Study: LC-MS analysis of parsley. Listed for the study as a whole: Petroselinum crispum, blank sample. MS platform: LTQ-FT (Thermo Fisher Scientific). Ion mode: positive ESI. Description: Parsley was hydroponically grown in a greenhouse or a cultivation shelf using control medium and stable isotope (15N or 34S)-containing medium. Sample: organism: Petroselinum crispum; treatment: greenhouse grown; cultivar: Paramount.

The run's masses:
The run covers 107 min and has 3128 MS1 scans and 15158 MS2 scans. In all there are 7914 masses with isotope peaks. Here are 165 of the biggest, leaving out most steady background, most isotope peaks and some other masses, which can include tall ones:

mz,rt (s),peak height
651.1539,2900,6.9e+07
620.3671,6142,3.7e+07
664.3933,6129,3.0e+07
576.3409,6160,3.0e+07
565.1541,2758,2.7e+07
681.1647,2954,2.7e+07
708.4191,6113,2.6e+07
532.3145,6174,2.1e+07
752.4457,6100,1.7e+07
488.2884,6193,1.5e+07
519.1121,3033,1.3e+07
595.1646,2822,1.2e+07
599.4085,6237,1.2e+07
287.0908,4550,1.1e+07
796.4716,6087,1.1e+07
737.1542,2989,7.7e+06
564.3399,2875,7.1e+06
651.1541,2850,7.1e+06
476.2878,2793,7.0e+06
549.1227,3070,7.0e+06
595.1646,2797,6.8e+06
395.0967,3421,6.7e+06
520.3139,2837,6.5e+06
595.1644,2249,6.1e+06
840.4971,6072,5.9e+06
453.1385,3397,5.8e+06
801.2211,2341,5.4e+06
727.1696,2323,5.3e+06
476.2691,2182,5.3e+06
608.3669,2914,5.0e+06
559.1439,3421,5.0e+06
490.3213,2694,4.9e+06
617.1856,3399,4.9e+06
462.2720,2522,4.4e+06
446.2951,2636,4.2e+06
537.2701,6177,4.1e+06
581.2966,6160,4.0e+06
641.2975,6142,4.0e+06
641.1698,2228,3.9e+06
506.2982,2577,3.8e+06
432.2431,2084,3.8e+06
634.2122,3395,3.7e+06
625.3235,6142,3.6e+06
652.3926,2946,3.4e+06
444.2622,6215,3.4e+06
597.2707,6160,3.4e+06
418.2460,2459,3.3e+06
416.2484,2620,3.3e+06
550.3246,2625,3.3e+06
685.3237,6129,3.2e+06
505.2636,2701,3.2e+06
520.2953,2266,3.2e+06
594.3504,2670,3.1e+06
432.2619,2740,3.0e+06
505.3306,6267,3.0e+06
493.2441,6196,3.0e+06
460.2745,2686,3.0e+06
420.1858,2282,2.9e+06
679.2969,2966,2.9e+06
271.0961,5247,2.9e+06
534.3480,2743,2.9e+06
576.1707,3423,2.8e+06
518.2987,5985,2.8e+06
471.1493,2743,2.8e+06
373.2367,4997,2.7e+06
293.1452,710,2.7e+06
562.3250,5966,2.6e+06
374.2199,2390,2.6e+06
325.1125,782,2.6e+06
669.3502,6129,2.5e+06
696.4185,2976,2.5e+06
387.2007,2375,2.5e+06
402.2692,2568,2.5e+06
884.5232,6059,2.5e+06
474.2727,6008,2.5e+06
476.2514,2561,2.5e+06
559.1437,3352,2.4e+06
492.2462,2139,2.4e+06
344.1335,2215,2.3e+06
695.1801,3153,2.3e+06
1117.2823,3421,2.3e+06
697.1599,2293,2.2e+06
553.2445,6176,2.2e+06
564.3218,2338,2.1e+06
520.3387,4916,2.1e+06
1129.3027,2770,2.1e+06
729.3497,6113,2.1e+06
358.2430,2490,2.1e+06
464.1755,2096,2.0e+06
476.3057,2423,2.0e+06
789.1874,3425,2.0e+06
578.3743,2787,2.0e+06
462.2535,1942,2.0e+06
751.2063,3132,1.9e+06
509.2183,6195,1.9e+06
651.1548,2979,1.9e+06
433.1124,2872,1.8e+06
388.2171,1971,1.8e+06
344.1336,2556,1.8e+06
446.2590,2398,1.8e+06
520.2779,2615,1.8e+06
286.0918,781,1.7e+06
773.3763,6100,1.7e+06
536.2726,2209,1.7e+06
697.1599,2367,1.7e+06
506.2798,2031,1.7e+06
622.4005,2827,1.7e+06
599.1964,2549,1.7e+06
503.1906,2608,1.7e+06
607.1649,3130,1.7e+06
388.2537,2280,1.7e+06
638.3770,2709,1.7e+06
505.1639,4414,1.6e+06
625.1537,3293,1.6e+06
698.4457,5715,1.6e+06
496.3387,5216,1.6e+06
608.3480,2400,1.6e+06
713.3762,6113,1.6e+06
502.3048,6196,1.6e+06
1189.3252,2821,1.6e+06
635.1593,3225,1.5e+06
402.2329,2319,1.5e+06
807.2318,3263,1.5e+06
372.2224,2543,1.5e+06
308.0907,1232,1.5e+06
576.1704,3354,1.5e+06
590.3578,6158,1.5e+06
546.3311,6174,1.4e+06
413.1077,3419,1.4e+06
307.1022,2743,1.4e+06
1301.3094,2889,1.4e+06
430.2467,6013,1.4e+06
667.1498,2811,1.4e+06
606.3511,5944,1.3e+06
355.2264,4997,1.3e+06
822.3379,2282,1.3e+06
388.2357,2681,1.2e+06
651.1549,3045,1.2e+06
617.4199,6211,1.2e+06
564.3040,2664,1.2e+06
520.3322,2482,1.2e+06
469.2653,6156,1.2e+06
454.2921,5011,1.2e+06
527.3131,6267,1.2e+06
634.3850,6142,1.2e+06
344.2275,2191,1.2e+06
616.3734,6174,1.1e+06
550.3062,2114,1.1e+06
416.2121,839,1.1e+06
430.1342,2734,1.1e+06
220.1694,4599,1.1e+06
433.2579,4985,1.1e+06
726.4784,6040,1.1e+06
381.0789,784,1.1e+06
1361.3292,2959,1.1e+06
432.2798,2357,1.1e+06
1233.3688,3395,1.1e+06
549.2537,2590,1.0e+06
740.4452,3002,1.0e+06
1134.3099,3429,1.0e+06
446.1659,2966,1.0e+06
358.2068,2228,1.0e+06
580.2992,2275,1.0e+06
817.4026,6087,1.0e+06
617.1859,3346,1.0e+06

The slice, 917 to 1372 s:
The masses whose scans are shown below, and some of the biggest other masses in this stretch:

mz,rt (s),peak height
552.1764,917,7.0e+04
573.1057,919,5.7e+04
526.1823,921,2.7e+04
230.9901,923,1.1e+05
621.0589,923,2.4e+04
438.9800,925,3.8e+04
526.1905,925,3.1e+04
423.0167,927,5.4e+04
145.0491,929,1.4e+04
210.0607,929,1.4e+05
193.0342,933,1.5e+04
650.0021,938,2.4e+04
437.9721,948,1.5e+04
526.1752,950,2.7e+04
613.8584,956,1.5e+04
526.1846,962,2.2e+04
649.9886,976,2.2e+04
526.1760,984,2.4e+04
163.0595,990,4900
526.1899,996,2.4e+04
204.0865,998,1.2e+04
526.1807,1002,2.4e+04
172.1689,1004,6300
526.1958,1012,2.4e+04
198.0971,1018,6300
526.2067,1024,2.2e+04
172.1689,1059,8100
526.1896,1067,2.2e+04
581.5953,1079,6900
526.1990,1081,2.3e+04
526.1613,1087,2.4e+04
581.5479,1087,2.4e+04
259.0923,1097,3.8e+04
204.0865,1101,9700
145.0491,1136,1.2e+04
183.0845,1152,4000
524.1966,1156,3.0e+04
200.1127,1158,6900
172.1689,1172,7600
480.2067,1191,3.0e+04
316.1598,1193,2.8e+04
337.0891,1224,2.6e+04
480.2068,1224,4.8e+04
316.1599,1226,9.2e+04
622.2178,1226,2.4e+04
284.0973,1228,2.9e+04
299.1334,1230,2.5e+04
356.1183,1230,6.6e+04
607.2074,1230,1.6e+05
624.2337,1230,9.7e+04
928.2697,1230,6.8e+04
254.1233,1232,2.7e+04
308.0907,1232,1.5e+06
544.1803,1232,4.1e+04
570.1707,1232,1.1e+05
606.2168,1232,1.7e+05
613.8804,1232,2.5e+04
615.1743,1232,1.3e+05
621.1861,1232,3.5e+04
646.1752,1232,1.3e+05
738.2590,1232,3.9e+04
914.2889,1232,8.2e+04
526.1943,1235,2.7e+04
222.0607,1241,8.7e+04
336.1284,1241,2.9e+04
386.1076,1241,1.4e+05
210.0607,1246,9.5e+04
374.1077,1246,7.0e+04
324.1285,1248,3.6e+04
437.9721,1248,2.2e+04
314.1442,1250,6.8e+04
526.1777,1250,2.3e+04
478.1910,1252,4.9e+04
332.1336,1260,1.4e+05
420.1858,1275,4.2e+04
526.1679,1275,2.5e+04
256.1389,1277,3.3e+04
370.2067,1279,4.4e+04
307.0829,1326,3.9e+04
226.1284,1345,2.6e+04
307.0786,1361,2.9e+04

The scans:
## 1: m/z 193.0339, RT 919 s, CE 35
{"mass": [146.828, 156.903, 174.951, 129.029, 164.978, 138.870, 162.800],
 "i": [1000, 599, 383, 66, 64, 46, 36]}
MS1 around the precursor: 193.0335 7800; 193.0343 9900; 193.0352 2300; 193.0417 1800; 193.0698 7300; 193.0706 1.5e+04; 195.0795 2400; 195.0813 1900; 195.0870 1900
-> Reads as inorganic or metal-containing ion. The spectrum may be mixed.

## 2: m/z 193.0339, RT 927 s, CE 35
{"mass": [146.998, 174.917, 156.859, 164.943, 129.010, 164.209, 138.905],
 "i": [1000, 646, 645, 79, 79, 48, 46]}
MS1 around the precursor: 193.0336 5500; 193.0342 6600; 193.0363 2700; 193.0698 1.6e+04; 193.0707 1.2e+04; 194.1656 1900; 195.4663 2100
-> Reads as inorganic or metal-containing ion. A better scan would help confirm this. The spectrum may be mixed.

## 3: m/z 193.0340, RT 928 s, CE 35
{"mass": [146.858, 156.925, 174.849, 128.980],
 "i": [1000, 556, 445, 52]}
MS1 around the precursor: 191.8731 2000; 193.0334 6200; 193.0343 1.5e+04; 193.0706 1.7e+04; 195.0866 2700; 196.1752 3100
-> Reads as inorganic or metal-containing ion. The spectrum may be mixed.

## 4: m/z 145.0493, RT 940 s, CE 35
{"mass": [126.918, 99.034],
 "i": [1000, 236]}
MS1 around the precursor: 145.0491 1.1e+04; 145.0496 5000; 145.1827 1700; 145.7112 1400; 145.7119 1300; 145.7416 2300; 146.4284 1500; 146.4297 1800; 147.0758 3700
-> Tentative composition C6H9O4+. Much of the strong signal is not assigned to this ion. The spectrum may be mixed.

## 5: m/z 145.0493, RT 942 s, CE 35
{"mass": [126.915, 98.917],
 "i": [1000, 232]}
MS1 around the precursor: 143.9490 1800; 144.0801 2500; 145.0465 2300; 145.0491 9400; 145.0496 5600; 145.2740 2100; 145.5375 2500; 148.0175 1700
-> Tentative composition C6H9O4+. A better scan would help confirm this. Much of the strong signal is not assigned to this ion. The spectrum may be mixed.

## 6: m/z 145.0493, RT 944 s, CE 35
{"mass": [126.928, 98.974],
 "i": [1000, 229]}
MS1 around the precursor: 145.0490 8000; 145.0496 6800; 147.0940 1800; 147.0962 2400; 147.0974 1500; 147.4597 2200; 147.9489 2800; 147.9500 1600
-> Tentative composition C6H9O4+. A better scan would help confirm this. Much of the strong signal is not assigned to this ion.

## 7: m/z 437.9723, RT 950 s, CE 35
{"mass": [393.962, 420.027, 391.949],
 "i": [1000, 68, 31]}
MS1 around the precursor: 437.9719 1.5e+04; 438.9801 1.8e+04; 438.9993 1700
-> Reads as inorganic or metal-containing ion.

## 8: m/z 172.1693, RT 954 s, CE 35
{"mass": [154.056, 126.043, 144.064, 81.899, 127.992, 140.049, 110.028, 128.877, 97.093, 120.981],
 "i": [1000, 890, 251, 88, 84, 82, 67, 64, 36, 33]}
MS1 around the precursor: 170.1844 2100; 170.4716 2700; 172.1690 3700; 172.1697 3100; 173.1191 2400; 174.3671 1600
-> Tentative composition C10H22NO+. A better scan would help confirm this. Much of the strong signal is not assigned to this ion.

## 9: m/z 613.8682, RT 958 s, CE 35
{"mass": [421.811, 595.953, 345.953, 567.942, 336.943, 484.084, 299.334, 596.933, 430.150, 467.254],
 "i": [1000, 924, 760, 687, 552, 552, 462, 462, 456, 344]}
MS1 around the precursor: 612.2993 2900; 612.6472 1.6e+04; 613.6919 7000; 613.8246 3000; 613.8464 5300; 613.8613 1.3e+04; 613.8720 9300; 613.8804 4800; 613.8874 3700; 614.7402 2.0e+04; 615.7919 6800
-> Reads as inorganic or metal-containing ion. The spectrum may be mixed.

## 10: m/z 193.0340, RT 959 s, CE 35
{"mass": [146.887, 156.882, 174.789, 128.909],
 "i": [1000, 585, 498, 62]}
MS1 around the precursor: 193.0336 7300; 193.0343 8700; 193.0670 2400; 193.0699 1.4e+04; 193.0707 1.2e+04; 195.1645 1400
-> Reads as inorganic or metal-containing ion. The spectrum may be mixed.

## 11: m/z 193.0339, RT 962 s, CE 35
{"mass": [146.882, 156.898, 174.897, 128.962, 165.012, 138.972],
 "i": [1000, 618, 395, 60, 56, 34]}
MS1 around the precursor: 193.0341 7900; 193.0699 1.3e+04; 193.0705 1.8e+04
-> Reads as inorganic or metal-containing ion. The spectrum may be mixed.

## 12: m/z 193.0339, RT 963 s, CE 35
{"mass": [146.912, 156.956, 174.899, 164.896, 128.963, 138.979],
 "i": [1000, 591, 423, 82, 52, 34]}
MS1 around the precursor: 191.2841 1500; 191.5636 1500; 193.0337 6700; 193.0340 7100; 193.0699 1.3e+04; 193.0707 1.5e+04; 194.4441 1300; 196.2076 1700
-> Reads as inorganic or metal-containing ion. The spectrum may be mixed.

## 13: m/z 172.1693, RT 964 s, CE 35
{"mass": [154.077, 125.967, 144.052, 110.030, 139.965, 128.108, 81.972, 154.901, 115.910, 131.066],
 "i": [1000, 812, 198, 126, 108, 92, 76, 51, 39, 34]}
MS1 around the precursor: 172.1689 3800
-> Tentative composition C10H22NO+. Much of the strong signal is not assigned to this ion.

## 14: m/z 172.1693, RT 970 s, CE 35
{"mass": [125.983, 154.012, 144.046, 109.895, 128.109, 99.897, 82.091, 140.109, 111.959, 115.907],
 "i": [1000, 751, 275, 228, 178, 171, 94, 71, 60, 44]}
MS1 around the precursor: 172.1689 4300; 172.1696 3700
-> Tentative composition C10H22NO+. Much of the strong signal is not assigned to this ion.

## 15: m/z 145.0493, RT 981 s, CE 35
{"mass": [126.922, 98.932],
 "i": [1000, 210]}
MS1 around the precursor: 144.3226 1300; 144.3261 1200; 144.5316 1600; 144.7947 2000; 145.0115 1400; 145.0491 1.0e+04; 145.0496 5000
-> Tentative composition C6H9O4+. Much of the strong signal is not assigned to this ion. The spectrum may be mixed.

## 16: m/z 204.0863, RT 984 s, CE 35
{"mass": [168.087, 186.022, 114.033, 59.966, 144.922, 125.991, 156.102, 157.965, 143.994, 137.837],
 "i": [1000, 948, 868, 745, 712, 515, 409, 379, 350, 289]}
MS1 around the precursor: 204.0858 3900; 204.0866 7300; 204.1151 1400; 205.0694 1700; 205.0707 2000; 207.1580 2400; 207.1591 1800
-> Tentative composition C8H14NO5+. Much of the strong signal is not assigned to this ion.

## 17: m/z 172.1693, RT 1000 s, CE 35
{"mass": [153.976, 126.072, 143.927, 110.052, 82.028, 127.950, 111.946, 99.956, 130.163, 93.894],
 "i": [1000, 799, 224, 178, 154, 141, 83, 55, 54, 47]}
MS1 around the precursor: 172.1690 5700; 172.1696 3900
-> Tentative composition C10H22NO+. Much of the strong signal is not assigned to this ion.

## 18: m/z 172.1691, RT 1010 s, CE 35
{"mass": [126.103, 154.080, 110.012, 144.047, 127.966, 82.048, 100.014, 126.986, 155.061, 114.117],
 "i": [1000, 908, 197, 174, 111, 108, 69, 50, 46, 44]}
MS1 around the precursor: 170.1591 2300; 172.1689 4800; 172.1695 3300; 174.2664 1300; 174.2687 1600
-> Tentative composition C10H22NO+. A better scan would help confirm this. Much of the strong signal is not assigned to this ion.

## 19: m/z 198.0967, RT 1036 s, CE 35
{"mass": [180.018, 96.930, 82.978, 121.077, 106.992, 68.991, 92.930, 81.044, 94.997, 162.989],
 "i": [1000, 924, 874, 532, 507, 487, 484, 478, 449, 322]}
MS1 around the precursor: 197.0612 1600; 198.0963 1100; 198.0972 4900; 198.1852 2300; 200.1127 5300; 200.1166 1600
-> Formula: undetermined. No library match.

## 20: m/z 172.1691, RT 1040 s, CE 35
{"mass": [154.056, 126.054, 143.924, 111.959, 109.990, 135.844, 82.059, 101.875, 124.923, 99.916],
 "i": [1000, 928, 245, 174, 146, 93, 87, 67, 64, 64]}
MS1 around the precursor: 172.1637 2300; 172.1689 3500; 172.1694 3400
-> Tentative composition C10H22NO+. A better scan would help confirm this. Much of the strong signal is not assigned to this ion. The spectrum may be mixed.

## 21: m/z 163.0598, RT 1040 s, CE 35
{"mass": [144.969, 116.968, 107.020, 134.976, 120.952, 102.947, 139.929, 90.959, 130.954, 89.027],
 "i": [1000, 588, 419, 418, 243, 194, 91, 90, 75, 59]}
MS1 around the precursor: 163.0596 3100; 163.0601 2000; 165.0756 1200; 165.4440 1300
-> Tentative composition C6H11O5+. Another ion of the same compound would help confirm this. Much of the strong signal is not assigned to this ion.

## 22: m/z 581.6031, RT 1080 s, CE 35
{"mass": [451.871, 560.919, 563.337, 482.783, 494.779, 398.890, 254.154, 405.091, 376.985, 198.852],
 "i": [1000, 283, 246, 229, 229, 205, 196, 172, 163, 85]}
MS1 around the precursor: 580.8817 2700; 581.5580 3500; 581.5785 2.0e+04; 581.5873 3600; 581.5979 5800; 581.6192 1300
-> Reads as inorganic or metal-containing ion. The spectrum may be mixed.

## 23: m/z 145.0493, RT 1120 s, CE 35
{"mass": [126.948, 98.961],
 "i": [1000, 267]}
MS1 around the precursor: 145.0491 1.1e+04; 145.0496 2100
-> Tentative composition C6H9O4+. A better scan would help confirm this. Much of the strong signal is not assigned to this ion.

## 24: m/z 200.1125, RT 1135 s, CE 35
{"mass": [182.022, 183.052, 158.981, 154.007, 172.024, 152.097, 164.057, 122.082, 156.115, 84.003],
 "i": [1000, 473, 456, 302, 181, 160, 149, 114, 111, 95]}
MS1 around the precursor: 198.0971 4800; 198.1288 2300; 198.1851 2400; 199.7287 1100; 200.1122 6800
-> Tentative composition C6H18NO6+. Another ion of the same compound would help confirm this. Much of the strong signal is not assigned to this ion.

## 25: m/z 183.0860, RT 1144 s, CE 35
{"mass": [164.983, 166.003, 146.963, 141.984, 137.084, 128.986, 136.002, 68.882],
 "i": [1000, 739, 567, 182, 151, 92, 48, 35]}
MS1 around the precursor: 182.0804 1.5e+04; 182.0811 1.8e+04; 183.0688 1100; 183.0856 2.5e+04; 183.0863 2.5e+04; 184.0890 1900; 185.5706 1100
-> Tentative composition C6H15O6+. A better scan would help confirm this. Much of the strong signal is not assigned to this ion. The spectrum may be mixed.

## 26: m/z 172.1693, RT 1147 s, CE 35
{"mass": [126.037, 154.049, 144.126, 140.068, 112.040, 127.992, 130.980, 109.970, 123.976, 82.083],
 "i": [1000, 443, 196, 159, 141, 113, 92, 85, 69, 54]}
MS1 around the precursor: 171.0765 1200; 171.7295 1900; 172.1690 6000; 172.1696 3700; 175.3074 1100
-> Tentative composition C10H22NO+. Much of the strong signal is not assigned to this ion.

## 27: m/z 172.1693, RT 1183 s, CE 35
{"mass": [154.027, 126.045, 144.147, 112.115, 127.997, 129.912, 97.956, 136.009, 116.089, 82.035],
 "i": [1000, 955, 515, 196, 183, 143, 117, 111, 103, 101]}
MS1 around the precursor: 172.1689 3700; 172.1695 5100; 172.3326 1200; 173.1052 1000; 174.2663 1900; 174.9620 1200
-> Tentative composition C10H22NO+. A better scan would help confirm this. Much of the strong signal is not assigned to this ion.

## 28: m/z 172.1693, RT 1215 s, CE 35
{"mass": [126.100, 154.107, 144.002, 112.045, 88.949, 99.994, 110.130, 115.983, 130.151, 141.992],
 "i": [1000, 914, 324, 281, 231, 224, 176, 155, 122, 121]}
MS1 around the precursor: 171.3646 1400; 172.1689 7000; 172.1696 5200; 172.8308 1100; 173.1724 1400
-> Tentative composition C10H22NO+. A better scan would help confirm this. Much of the strong signal is not assigned to this ion.

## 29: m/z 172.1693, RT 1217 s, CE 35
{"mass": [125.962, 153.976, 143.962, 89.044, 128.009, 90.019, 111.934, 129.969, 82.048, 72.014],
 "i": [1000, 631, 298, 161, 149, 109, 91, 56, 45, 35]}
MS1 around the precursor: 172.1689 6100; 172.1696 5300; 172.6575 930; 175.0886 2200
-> Tentative composition C10H22NO+. Much of the strong signal is not assigned to this ion. The spectrum may be mixed.

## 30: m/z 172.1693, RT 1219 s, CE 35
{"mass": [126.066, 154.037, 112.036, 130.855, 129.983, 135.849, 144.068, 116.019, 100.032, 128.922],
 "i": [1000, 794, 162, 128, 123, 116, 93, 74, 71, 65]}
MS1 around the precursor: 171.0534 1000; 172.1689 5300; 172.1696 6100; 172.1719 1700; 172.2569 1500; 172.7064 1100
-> Tentative composition C10H22NO+. Much of the strong signal is not assigned to this ion. The spectrum may be mixed.

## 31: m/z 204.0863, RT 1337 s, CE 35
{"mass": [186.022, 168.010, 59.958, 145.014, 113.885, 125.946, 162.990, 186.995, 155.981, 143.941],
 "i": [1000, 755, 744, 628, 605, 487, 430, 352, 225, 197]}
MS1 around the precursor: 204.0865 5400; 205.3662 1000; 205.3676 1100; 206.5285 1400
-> Precursor loses C3H9N to 145.014. Formula: undetermined. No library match.

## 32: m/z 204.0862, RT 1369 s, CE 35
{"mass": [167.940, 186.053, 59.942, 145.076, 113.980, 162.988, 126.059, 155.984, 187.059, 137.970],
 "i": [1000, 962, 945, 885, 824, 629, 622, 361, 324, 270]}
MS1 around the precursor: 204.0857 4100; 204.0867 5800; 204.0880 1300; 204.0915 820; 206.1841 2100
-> Tentative composition C8H14NO5+. Another ion of the same compound would help confirm this. Much of the strong signal is not assigned to this ion. The spectrum may be mixed.

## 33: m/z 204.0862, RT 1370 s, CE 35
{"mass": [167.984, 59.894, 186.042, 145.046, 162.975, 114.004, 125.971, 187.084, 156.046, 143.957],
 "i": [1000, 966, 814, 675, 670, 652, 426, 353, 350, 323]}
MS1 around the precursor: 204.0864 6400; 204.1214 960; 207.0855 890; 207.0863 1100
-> Tentative composition C8H14NO5+. Another ion of the same compound would help confirm this. Much of the strong signal is not assigned to this ion.

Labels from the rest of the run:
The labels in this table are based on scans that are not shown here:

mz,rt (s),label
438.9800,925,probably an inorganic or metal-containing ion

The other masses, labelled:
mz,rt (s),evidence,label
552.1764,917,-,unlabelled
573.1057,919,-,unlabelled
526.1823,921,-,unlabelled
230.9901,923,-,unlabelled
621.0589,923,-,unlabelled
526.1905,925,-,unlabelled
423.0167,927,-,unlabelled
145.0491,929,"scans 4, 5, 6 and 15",tentatively C6H9O4+ (the spectrum may be mixed)
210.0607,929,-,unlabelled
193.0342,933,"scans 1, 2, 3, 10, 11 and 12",probably an inorganic or metal-containing ion
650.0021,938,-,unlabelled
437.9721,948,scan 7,probably an inorganic or metal-containing ion
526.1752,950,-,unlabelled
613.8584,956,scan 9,probably an inorganic or metal-containing ion
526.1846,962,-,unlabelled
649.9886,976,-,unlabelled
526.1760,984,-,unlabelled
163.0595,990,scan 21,tentatively C6H11O5+ (the spectrum may be mixed)
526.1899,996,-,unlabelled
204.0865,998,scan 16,tentatively C8H14NO5+ (the spectrum may be mixed)
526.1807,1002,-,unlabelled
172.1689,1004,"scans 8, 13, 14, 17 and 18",tentatively C10H22NO+ (the spectrum may be mixed)
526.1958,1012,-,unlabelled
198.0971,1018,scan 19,unlabelled
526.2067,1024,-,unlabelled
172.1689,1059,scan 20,tentatively C10H22NO+ (the spectrum may be mixed)
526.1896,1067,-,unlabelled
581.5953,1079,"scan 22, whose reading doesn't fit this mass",unlabelled
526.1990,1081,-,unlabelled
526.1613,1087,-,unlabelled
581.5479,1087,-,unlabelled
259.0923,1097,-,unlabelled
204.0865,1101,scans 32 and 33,tentatively C8H14NO5+ (the spectrum may be mixed)
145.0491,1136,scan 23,tentatively C6H9O4+ (the spectrum may be mixed)
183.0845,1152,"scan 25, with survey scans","probably an isotope peak of 182.0804, and not the ion that its scan alone suggests"
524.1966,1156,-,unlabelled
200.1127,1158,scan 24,tentatively C6H18NO6+ (the spectrum may be mixed)
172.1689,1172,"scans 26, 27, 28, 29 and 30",tentatively C10H22NO+ (the spectrum may be mixed)
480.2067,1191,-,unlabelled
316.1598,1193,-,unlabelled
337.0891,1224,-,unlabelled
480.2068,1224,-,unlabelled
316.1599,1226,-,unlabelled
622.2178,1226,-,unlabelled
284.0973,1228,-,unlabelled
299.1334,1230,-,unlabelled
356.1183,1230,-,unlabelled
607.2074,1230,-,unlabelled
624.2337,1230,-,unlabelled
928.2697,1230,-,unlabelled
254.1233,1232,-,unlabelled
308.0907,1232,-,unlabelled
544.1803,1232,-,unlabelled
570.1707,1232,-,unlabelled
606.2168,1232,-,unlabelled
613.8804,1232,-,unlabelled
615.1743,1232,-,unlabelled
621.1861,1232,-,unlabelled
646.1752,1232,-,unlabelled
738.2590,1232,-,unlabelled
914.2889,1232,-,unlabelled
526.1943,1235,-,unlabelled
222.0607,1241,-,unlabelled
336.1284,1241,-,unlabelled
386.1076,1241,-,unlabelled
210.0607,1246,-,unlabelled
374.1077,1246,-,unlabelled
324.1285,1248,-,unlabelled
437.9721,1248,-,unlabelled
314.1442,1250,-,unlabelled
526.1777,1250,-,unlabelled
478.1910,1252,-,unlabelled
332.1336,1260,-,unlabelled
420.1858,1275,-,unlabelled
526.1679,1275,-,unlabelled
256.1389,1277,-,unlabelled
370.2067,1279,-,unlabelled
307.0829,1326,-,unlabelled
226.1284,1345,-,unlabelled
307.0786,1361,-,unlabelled